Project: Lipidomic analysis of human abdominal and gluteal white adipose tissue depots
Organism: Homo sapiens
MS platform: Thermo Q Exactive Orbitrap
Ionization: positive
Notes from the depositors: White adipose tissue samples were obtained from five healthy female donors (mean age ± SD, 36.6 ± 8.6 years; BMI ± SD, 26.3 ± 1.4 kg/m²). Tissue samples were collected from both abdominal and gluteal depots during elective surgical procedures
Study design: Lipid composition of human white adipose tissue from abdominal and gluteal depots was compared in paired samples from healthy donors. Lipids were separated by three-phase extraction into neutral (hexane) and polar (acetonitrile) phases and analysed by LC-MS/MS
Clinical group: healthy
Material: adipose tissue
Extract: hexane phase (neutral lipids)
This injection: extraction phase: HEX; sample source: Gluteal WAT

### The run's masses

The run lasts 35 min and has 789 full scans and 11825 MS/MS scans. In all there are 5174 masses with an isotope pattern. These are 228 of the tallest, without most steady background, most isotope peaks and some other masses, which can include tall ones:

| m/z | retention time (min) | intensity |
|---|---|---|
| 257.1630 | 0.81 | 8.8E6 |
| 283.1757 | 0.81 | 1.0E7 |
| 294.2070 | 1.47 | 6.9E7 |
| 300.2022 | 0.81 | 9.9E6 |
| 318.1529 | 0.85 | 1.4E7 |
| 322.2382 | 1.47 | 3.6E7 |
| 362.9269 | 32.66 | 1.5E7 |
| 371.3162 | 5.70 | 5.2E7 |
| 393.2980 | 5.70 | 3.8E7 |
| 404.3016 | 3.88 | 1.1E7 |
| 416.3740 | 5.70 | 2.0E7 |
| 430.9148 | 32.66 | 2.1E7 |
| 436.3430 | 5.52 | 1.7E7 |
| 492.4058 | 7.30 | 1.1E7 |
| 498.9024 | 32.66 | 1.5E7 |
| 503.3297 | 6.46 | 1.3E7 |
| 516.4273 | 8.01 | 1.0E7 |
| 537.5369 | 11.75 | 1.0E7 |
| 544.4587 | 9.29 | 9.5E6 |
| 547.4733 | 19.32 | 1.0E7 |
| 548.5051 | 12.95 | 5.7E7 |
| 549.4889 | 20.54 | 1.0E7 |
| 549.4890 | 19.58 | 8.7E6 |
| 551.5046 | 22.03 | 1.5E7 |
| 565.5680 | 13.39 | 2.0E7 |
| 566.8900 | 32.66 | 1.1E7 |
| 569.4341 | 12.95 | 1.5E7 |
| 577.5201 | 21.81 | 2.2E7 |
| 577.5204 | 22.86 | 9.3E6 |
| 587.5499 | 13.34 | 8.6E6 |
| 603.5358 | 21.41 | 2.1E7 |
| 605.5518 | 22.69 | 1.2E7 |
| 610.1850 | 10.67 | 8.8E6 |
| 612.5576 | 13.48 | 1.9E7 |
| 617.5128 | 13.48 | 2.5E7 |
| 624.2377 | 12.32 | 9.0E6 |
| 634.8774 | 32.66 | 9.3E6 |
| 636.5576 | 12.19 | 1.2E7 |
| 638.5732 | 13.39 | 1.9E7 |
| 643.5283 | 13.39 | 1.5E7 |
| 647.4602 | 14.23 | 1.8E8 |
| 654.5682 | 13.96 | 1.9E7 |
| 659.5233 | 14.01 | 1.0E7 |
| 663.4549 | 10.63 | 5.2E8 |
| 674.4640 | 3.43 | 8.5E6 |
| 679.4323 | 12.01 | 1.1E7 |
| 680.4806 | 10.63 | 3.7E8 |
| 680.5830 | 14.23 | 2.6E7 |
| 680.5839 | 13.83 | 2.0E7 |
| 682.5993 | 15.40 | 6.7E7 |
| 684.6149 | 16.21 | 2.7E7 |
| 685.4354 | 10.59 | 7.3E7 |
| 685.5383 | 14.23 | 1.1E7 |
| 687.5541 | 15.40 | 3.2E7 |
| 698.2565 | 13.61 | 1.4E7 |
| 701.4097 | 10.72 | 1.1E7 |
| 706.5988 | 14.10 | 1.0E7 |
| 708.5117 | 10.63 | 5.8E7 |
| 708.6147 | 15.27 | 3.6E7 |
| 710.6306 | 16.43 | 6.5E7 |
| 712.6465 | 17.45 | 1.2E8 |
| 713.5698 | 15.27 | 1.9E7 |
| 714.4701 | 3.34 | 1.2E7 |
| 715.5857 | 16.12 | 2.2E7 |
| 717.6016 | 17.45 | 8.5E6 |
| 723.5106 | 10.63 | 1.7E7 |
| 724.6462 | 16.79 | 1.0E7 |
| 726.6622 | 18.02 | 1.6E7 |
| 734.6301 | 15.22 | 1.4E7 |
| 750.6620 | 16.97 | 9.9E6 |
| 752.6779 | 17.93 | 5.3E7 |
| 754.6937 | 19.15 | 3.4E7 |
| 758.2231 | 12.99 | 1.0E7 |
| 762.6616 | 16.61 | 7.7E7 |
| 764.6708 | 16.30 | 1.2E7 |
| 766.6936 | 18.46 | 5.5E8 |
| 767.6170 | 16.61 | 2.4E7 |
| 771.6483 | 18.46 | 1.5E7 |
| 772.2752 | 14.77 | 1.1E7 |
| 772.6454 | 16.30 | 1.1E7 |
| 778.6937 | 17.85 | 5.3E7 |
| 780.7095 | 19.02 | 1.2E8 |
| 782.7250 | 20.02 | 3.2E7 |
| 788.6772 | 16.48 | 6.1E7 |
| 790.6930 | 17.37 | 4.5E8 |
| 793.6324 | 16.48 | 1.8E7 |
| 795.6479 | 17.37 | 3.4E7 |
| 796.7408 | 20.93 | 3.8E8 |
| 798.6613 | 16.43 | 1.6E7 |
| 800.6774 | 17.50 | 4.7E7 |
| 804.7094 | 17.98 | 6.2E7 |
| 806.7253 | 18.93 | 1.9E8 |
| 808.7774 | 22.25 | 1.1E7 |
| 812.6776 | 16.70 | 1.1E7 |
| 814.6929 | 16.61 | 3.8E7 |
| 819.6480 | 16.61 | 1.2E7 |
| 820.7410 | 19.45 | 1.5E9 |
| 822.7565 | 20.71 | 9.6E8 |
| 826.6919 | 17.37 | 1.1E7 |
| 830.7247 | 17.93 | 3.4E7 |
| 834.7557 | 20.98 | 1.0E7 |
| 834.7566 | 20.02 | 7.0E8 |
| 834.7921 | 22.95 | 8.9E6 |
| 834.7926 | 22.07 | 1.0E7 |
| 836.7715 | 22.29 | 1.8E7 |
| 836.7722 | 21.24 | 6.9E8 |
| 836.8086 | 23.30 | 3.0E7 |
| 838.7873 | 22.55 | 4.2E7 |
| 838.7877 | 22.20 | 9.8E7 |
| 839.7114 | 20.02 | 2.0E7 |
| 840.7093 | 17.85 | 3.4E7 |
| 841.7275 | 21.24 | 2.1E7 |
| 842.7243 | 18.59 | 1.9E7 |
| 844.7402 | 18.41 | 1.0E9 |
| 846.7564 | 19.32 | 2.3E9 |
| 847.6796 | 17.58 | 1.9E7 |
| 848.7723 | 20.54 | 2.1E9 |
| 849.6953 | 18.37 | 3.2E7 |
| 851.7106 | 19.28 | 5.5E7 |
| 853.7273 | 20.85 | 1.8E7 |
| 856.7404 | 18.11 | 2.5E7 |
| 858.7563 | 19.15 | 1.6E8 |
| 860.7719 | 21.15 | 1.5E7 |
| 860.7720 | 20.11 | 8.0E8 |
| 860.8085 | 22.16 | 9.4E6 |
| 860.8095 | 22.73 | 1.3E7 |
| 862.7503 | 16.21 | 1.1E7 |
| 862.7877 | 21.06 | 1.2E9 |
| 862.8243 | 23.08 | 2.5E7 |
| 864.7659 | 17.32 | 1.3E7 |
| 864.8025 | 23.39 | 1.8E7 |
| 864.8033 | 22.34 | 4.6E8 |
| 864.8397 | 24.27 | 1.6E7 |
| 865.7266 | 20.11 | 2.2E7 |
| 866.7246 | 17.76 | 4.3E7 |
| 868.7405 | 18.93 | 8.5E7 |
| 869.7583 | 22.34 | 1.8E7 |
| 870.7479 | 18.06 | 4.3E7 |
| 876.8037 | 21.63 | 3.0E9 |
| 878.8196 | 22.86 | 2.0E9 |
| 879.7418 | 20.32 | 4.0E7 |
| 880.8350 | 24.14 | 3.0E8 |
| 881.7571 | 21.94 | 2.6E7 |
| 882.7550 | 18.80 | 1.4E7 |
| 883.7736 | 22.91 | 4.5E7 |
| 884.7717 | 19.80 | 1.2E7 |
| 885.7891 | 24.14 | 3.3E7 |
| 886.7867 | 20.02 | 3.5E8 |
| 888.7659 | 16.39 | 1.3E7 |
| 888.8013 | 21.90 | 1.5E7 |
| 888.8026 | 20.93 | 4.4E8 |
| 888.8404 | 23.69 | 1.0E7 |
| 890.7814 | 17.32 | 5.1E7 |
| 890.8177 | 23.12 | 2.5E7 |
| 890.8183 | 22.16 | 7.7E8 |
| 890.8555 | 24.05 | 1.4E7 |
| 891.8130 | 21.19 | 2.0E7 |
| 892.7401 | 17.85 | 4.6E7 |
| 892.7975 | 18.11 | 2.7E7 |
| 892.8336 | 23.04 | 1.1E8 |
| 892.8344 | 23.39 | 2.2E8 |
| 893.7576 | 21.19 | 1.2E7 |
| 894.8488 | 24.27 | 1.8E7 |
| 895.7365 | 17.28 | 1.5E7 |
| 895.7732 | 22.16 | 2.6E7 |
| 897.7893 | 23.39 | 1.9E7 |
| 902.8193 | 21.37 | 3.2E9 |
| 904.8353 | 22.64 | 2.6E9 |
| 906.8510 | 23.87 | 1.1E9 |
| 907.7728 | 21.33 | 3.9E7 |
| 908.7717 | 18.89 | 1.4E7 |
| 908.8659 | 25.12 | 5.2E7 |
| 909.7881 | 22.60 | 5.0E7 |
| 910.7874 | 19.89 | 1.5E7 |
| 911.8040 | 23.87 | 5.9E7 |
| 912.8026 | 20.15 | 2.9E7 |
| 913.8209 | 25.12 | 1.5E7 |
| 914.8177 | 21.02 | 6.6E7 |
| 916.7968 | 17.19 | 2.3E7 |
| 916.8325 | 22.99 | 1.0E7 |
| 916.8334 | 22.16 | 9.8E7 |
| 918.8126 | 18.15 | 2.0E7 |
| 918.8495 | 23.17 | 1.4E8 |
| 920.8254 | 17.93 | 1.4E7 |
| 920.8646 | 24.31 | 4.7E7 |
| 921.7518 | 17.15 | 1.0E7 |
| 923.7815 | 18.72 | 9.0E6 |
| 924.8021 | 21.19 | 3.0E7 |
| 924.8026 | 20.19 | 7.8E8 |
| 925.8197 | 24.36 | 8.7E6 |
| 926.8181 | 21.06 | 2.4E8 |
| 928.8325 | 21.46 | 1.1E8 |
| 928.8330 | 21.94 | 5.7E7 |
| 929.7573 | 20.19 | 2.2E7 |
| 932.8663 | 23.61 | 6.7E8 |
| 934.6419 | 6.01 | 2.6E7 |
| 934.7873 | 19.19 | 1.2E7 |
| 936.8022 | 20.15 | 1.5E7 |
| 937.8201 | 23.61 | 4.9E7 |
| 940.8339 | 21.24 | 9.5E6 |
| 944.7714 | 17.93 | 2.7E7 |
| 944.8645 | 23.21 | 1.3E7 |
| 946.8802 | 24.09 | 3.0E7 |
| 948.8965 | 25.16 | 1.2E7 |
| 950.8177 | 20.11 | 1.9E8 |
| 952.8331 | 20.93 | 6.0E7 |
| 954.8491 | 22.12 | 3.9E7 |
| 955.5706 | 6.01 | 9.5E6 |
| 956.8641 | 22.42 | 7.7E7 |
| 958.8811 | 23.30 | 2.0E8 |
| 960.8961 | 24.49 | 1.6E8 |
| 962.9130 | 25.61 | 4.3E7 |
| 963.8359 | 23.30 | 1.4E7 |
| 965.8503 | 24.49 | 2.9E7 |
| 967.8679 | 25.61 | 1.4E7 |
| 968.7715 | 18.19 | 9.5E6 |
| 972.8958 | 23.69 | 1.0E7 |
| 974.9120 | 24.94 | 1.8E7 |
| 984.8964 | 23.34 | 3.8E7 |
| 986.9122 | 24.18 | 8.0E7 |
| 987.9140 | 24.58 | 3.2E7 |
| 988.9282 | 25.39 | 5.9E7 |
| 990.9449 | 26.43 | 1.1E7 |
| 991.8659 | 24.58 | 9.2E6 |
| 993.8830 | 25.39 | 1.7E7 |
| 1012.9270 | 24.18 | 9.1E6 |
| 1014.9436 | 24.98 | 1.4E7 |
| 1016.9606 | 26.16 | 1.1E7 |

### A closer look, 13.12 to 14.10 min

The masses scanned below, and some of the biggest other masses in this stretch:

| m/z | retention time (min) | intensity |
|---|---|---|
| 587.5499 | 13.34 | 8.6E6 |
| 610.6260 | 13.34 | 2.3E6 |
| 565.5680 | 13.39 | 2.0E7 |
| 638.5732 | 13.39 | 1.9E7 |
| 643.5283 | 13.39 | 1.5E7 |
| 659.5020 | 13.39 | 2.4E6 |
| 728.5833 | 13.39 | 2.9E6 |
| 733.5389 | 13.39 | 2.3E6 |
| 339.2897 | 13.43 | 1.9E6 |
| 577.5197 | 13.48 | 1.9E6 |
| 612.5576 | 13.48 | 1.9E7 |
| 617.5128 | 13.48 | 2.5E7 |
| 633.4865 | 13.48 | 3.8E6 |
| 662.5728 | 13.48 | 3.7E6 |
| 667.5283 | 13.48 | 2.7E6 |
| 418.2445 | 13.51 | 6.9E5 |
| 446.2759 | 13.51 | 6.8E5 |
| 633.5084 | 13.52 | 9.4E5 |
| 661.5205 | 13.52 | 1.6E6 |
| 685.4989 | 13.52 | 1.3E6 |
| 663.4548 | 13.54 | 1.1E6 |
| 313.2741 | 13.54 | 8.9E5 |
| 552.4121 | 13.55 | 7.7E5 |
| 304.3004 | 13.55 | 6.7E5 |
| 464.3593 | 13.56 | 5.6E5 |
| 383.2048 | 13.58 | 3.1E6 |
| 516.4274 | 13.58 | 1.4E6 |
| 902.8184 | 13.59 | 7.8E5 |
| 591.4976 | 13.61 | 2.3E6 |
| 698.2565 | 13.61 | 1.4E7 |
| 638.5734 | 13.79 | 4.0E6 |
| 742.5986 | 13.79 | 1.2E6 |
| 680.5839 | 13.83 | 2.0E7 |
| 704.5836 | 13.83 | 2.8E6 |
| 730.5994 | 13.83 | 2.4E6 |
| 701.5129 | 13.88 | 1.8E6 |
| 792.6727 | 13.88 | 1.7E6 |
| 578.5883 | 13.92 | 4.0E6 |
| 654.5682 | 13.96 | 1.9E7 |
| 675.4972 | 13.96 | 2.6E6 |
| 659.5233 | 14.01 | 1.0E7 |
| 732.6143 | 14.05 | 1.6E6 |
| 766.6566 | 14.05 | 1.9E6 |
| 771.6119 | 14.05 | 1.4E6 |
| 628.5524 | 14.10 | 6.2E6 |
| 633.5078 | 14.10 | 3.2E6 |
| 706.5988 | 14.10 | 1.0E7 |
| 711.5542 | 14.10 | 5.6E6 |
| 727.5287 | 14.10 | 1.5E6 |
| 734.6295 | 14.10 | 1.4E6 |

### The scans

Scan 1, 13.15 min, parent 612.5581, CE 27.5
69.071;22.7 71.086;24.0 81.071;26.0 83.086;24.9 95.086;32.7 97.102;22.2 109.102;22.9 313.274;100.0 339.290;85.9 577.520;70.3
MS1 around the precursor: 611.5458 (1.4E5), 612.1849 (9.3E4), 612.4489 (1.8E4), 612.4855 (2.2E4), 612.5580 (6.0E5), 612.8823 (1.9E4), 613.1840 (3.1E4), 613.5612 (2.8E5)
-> The fragments point to diacylglycerol: DG 16:0_18:1, C37H70O5, [M+NH4]+. Double-bond positions are not determined.
Peaks: 577.520 C37H69O4+ (loss of H2O + NH3); 339.290 C21H39O3+; 313.274 C19H37O3+; 109.102 C8H13+; 97.102 C7H13+; 95.086 C7H11+; 83.086 C6H11+; 81.071 C6H9+; 71.086 C5H11+; 69.071 C5H9+

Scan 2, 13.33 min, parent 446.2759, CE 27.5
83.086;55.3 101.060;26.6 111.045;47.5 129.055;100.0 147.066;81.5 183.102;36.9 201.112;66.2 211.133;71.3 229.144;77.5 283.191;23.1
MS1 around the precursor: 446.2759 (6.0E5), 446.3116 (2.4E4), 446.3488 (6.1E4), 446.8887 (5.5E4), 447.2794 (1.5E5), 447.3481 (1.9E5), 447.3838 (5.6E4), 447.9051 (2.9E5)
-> Likely formula C22H36O8 ([M+NH4]+, ion C22H40NO8+).
Peaks: 283.191 C16H27O4+; 229.144 C12H21O4+; 211.133 C12H19O3+; 201.112 C10H17O4+; 183.102 C10H15O3+; 147.066 C6H11O4+; 129.055 C6H9O3+; 111.045 C6H7O2+; 101.060 C5H9O2+; 83.086 C6H11+
Ranked candidates for C22H36O8 [M+NH4]+: O=C1CCCCC(=O)OCCCCOC(=O)CCCCC(=O)OCCCCCCO1 (in silico), p=0.09; CC1(C)COC(=O)CCCCC(=O)OCC(C)(C)COC(=O)CCCCC(=O)OC1, p=0.04; O=C1CCCCCCC(=O)OCCCCOC(=O)CCCCC(=O)OCCCCO1 (in silico), p=0.03; something else, p=0.84

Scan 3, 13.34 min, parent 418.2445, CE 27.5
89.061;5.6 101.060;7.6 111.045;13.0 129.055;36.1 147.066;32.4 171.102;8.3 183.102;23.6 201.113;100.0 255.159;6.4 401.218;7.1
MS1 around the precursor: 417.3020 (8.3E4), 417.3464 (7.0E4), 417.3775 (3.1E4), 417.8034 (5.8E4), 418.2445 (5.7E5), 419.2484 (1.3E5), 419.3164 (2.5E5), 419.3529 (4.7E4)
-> Ion formula C20H36NO8+; adduct and structure open.
Peaks: 401.218 C20H33O8+ (loss of NH3); 255.159 C14H23O4+; 201.113 C10H17O4+; 183.102 C10H15O3+; 171.102 C9H15O3+; 147.066 C6H11O4+; 129.055 C6H9O3+; 111.045 C6H7O2+; 101.060 C5H9O2+; 89.061 C4H9O2+

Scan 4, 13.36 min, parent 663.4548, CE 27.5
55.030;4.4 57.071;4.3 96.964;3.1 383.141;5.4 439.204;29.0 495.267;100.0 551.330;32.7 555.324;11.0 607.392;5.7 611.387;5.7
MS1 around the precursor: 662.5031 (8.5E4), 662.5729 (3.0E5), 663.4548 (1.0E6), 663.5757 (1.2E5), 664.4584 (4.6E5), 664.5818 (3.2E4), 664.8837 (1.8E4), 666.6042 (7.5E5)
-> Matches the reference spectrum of Tris(2,4-di-tert-butylphenyl)phosphate. Formula C42H63O4P, ion [M+H]+, structure CC(C)(C)c1ccc(OP(=O)(Oc2ccc(C(C)(C)C)cc2C(C)(C)C)Oc2ccc(C(C)(C)C)cc2C(C)(C)C)c(C(C)(C)C)c1. Stereochemistry is not determined.
Peaks: 551.330 C34H48O4P+; 495.267 C30H40O4P+; 439.204 C26H32O4P+

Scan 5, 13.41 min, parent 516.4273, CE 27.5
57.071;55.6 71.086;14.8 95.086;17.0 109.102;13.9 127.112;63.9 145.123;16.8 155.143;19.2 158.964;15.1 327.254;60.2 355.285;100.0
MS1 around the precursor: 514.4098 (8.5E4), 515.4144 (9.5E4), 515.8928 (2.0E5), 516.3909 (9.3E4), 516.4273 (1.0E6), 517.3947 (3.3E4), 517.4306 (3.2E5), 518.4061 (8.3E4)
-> Likely formula C29H54O6 ([M+NH4]+, ion C29H58NO6+). Likely class: Glycerolipids.
Peaks: 355.285 C21H39O4+; 327.254 C19H35O4+; 155.143 C10H19O+; 145.123 C8H17O2+; 127.112 C8H15O+; 109.102 C8H13+; 95.086 C7H11+; 71.086 C5H11+; 57.071 C4H9+

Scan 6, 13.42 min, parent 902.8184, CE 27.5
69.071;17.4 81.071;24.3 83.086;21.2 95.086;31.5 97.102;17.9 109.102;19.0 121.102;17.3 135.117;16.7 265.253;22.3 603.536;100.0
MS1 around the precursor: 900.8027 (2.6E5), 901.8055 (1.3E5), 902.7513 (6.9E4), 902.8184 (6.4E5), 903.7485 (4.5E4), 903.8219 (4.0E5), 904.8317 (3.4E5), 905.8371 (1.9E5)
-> [M+NH4]+ of TG 54:3, C57H104O6 (rule-based lipid annotation). Only the total of carbons and double bonds is known.
Peaks: 603.536 C39H71O4+; 265.253 C18H33O+; 109.102 C8H13+; 97.102 C7H13+; 95.086 C7H11+; 83.086 C6H11+; 81.071 C6H9+; 69.071 C5H9+

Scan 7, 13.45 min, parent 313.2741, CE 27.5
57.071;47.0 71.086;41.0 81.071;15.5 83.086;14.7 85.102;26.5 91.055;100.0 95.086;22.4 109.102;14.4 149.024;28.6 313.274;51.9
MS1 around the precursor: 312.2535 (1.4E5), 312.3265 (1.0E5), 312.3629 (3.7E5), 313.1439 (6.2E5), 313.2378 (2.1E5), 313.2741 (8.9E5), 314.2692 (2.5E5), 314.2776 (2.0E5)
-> Ion formula C19H37O3+; adduct and structure open. Possibly formed in the source.
Peaks: 313.274 precursor; 109.102 C8H13+; 95.086 C7H11+; 91.055 C7H7+; 85.102 C6H13+; 83.086 C6H11+; 81.071 C6H9+; 71.086 C5H11+; 57.071 C4H9+

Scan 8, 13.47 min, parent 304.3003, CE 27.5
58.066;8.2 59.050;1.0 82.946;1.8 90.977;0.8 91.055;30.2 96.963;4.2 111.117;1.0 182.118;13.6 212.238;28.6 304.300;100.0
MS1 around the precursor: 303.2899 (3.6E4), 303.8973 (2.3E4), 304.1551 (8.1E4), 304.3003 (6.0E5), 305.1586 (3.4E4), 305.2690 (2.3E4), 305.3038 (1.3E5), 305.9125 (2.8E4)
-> Benzododecinium, CCCCCCCCCCCC[N+](C)(C)Cc1ccccc1 or a close isomer (C21H38N, [M]+).
Peaks: 304.300 precursor; 212.238 C14H30N+ (loss of C7H8); 91.055 C7H7+; 58.066 C3H8N+

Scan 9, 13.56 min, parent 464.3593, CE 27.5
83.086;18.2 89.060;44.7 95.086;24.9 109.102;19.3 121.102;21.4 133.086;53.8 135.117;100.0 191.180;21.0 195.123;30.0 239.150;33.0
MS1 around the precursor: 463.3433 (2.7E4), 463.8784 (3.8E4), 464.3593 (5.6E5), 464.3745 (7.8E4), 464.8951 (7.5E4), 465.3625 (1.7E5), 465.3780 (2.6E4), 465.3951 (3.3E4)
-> Ion formula probably C24H50NO7+. The call may need more than this one scan.
Peaks: 239.150 C10H23O6+; 195.123 C8H19O5+; 191.180 C14H23+; 109.102 C8H13+; 95.086 C7H11+; 83.086 C6H11+
Ranked candidates for C24H46O7 [M+NH4]+: Tetraethylene glycol di(2-ethylhexanoate), CCCCC(CC)C(=O)OCCOCCOCCOCCOC(=O)C(CC)CCCC, p=0.48; 2-[2-[2-(2-octanoyloxyethoxy)ethoxy]ethoxy]ethyl octanoate, CCCCCCCC(=O)OCCOCCOCCOCCOC(=O)CCCCCCC, p=0.03; something else, p=0.49

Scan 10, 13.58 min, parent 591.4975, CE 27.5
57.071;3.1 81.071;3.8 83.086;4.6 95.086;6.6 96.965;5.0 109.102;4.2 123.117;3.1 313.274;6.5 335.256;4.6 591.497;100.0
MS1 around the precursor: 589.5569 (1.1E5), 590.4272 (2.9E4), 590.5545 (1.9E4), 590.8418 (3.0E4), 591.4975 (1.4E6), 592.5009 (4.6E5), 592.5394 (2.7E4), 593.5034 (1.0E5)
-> Likely formula C35H68O5 ([M+Na]+, ion C35H68NaO5+). Likely class: Glycerolipids.
Peaks: 591.497 precursor; 335.256 C19H36NaO3+; 313.274 C19H37O3+; 109.102 C8H13+; 95.086 C7H11+; 83.086 C6H11+; 81.071 C6H9+; 57.071 C4H9+

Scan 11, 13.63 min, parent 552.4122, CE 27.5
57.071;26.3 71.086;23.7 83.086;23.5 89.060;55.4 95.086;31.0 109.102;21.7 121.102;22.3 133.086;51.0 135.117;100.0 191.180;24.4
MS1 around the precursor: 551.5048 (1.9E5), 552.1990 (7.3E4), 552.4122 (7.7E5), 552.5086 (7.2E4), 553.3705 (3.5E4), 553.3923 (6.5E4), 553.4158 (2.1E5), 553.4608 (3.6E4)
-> Ion formula probably C28H58NO9+.
Peaks: 191.180 C14H23+; 133.086 C6H13O3+; 109.102 C8H13+; 95.086 C7H11+; 89.060 C4H9O2+; 83.086 C6H11+; 71.086 C5H11+; 57.071 C4H9+

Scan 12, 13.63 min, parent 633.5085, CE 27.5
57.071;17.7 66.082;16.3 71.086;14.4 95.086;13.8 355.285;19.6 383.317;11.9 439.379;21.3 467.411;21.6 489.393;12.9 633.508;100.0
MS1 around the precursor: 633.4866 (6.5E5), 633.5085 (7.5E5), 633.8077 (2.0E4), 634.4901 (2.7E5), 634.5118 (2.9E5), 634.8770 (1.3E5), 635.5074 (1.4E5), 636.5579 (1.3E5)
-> Likely formula C37H70O6 ([M+Na]+, ion C37H70NaO6+). Likely class: Glycerolipids.
Peaks: 633.508 precursor; 489.393 C29H54NaO4+; 383.317 C23H43O4+; 95.086 C7H11+; 71.086 C5H11+; 57.071 C4H9+

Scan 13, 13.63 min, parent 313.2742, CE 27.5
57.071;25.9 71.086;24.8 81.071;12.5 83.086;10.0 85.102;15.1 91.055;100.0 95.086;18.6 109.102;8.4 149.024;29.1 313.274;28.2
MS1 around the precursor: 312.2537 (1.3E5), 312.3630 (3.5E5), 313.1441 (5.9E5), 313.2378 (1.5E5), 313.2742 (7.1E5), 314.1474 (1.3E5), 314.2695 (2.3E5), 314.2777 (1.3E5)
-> Ion formula C19H37O3+; adduct and structure open. Possibly formed in the source.
Peaks: 313.274 precursor; 109.102 C8H13+; 95.086 C7H11+; 91.055 C7H7+; 85.102 C6H13+; 83.086 C6H11+; 81.071 C6H9+; 71.086 C5H11+; 57.071 C4H9+

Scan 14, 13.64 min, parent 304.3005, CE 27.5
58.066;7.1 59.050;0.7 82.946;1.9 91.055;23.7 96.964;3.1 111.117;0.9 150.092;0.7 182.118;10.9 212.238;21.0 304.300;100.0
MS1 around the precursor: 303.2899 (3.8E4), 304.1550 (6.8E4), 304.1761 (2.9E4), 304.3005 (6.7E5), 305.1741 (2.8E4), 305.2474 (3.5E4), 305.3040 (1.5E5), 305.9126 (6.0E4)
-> Benzododecinium, CCCCCCCCCCCC[N+](C)(C)Cc1ccccc1 or a close isomer (C21H38N, [M]+).
Peaks: 304.300 precursor; 212.238 C14H30N+ (loss of C7H8); 91.055 C7H7+; 58.066 C3H8N+

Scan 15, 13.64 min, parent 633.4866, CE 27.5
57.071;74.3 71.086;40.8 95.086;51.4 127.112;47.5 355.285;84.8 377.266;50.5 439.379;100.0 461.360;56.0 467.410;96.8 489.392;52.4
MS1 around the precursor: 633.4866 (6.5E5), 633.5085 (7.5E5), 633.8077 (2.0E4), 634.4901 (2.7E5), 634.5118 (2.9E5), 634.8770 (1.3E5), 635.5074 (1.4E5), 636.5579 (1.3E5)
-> This mass peaks at the same time as that of scan 1, and the two masses fit one molecule, C37H70O5, as [M+NH4]+ there and [M+K]+ here. That would make the ion C37H70KO5+.
Peaks: 467.410 C29H55O4+; 439.379 C27H51O4+; 355.285 C21H39O4+; 127.112 C8H15O+; 95.086 C7H11+; 71.086 C5H11+; 57.071 C4H9+

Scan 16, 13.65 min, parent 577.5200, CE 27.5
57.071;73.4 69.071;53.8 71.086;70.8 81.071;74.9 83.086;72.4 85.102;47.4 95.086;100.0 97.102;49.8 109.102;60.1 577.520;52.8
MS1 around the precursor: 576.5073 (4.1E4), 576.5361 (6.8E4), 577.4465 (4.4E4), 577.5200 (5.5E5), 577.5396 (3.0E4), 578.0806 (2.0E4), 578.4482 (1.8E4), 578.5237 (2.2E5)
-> Ion formula C37H69O4+; adduct and structure open.
Peaks: 577.520 precursor; 109.102 C8H13+; 97.102 C7H13+; 95.086 C7H11+; 85.102 C6H13+; 83.086 C6H11+; 81.071 C6H9+; 71.086 C5H11+; 69.071 C5H9+; 57.071 C4H9+

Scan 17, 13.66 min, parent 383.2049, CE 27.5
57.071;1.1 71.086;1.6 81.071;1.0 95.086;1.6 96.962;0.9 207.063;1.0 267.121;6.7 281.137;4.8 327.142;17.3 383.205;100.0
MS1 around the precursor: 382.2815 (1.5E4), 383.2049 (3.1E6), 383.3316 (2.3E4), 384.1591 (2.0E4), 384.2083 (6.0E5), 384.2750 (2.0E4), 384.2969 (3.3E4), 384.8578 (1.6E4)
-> Likely Tributyl citrate, CCCCOC(=O)CC(O)(CC(=O)OCCCC)C(=O)OCCCC (C18H32O7, [M+Na]+). Likely class: Carboxylic acids and derivatives.
Peaks: 383.205 precursor; 327.142 C14H24NaO7+ (loss of C4H8); 281.137 C13H22NaO5+; 267.121 C12H20NaO5+; 207.063 C9H12NaO4+; 95.086 C7H11+; 81.071 C6H9+; 71.086 C5H11+; 57.071 C4H9+ (piece *CCCC)
Ranked candidates for C18H32O7 [M+Na]+: Tributyl citrate, CCCCOC(=O)CC(O)(CC(=O)OCCCC)C(=O)OCCCC, p=0.89; tris(2-methylpropyl) 2-hydroxypropane-1,2,3-tricarboxylate, CC(C)COC(=O)CC(O)(CC(=O)OCC(C)C)C(=O)OCC(C)C, p=0.06; something else, p=0.05

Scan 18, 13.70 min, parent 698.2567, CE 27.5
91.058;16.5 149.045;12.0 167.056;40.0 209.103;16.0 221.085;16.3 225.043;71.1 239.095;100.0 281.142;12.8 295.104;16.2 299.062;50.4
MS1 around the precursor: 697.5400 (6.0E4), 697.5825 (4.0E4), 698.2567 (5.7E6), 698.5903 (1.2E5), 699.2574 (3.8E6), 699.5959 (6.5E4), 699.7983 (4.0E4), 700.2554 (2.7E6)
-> Reads as siloxane background ion.

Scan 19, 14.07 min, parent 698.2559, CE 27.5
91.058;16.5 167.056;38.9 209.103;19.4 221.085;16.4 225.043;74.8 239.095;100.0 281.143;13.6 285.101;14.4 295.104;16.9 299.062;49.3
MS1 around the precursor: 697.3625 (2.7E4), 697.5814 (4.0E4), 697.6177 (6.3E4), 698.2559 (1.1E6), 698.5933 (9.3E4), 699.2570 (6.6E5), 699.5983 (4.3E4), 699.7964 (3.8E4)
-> Reads as siloxane background ion.

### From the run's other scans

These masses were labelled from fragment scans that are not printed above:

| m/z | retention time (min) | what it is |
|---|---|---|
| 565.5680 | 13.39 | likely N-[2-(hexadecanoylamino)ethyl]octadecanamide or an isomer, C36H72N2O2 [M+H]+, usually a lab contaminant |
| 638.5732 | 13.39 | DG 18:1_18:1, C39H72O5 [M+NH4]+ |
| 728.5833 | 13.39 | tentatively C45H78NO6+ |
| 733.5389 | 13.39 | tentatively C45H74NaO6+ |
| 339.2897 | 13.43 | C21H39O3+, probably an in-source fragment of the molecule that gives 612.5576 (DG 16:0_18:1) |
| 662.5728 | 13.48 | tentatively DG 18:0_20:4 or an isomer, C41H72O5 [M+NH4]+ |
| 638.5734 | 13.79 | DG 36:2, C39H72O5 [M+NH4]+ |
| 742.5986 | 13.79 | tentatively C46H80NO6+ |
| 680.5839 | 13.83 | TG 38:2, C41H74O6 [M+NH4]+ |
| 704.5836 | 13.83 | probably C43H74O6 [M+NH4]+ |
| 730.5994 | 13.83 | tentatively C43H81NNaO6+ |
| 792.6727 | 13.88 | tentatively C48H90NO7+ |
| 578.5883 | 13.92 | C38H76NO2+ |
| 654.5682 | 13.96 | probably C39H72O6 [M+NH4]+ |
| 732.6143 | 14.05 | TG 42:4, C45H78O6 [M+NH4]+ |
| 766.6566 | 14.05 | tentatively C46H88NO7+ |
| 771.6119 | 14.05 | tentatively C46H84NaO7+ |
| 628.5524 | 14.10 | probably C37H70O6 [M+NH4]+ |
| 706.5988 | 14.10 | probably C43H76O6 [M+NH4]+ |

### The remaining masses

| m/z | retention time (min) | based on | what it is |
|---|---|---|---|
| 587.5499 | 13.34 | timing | probably [M+Na]+ of the molecule that gives 565.5680 (likely N-[2-(hexadecanoylamino)ethyl]octadecanamide or an isomer), usually a lab contaminant |
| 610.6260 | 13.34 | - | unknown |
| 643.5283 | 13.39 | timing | probably [M+Na]+ of the molecule that gives 638.5732 (DG 18:1_18:1) |
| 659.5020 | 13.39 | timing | probably [M+K]+ of the molecule that gives 638.5732 (DG 18:1_18:1) |
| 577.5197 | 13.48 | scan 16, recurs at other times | C37H69O4+ (perhaps background, or a peak's tail) |
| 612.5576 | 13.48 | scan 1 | DG 16:0_18:1, C37H70O5 [M+NH4]+ |
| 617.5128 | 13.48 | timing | probably [M+Na]+ of the molecule that gives 612.5576 (DG 16:0_18:1) |
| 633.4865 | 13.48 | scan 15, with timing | probably [M+K]+ of the molecule that gives 612.5576 (DG 16:0_18:1) |
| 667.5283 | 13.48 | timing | probably [M+Na]+ of the molecule that gives 662.5728 (tentatively DG 18:0_20:4 or an isomer) |
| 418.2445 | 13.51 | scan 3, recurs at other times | C20H36NO8+ (perhaps background, or a peak's tail) |
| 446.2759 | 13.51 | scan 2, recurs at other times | probably C22H36O8 [M+NH4]+ (perhaps background, or a peak's tail) |
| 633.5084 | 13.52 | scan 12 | probably C37H70O6 [M+Na]+ |
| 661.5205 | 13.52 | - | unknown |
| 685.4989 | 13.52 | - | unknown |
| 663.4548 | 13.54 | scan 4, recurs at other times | putatively Tris(2,4-di-tert-butylphenyl)phosphate, C42H63O4P [M+H]+, usually a lab contaminant (perhaps background, or a peak's tail) |
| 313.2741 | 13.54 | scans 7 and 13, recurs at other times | C19H37O3+ (perhaps background, or a peak's tail) |
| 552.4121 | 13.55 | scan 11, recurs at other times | tentatively C28H58NO9+ (perhaps background, or a peak's tail) |
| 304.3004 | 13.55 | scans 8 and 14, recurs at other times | Benzododecinium or an isomer, C21H38N [M]+, usually a lab contaminant (perhaps background, or a peak's tail) |
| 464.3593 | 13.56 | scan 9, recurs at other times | tentatively C24H50NO7+ (perhaps background, or a peak's tail) |
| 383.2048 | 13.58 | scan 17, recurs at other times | likely Tributyl citrate, C18H32O7 [M+Na]+, usually a lab contaminant (perhaps background, or a peak's tail) |
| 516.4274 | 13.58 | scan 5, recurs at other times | probably C29H54O6 [M+NH4]+ (perhaps background, or a peak's tail) |
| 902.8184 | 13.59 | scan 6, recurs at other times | TG 54:3, C57H104O6 [M+NH4]+ (perhaps background, or a peak's tail) |
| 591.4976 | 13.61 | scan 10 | probably C35H68O5 [M+Na]+ |
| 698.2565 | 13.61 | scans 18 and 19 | probably a siloxane background ion |
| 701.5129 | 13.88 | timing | probably [M+K]+ of the molecule that gives 680.5839 (TG 38:2) |
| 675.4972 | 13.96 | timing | probably [M+K]+ of the molecule that gives 654.5682 (C39H72O6) |
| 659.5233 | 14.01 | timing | probably [M+Na]+ of the molecule that gives 654.5682 (C39H72O6) |
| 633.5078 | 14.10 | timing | probably [M+Na]+ of the molecule that gives 628.5524 (C37H70O6) |
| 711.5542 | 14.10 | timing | probably [M+Na]+ of the molecule that gives 706.5988 (C43H76O6) |
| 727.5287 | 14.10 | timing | probably [M+K]+ of the molecule that gives 706.5988 (C43H76O6) |
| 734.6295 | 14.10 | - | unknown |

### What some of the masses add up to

- At 13.39 min, 2 masses probably come from one molecule, likely N-[2-(hexadecanoylamino)ethyl]octadecanamide or an isomer (C36H72N2O2), usually a lab contaminant: 565.5680 [M+H]+ and 587.5499 [M+Na]+.
- At 13.39 min, 3 masses probably come from one molecule, DG 18:1_18:1 (C39H72O5): 638.5732 [M+NH4]+, 643.5283 [M+Na]+ and 659.5020 [M+K]+.
- At 13.48 min, 4 masses probably come from one molecule, DG 16:0_18:1 (C37H70O5): 612.5576 [M+NH4]+, 617.5128 [M+Na]+, 633.4865 [M+K]+ and 339.2897 fragment.
- At 13.48 min, 2 masses probably come from one molecule, tentatively DG 18:0_20:4 or an isomer (C41H72O5): 662.5728 [M+NH4]+ and 667.5283 [M+Na]+.
- At 13.83 min, 2 masses probably come from one molecule, TG 38:2 (C41H74O6): 680.5839 [M+NH4]+ and 701.5129 [M+K]+.
- At 13.96 min, 3 masses probably come from one molecule, C39H72O6: 654.5682 [M+NH4]+, 659.5233 [M+Na]+ and 675.4972 [M+K]+.
- At 14.10 min, 3 masses probably come from one molecule, C43H76O6: 706.5988 [M+NH4]+, 711.5542 [M+Na]+ and 727.5287 [M+K]+.
- At 14.10 min, 2 masses probably come from one molecule, C37H70O6: 628.5524 [M+NH4]+ and 633.5078 [M+Na]+.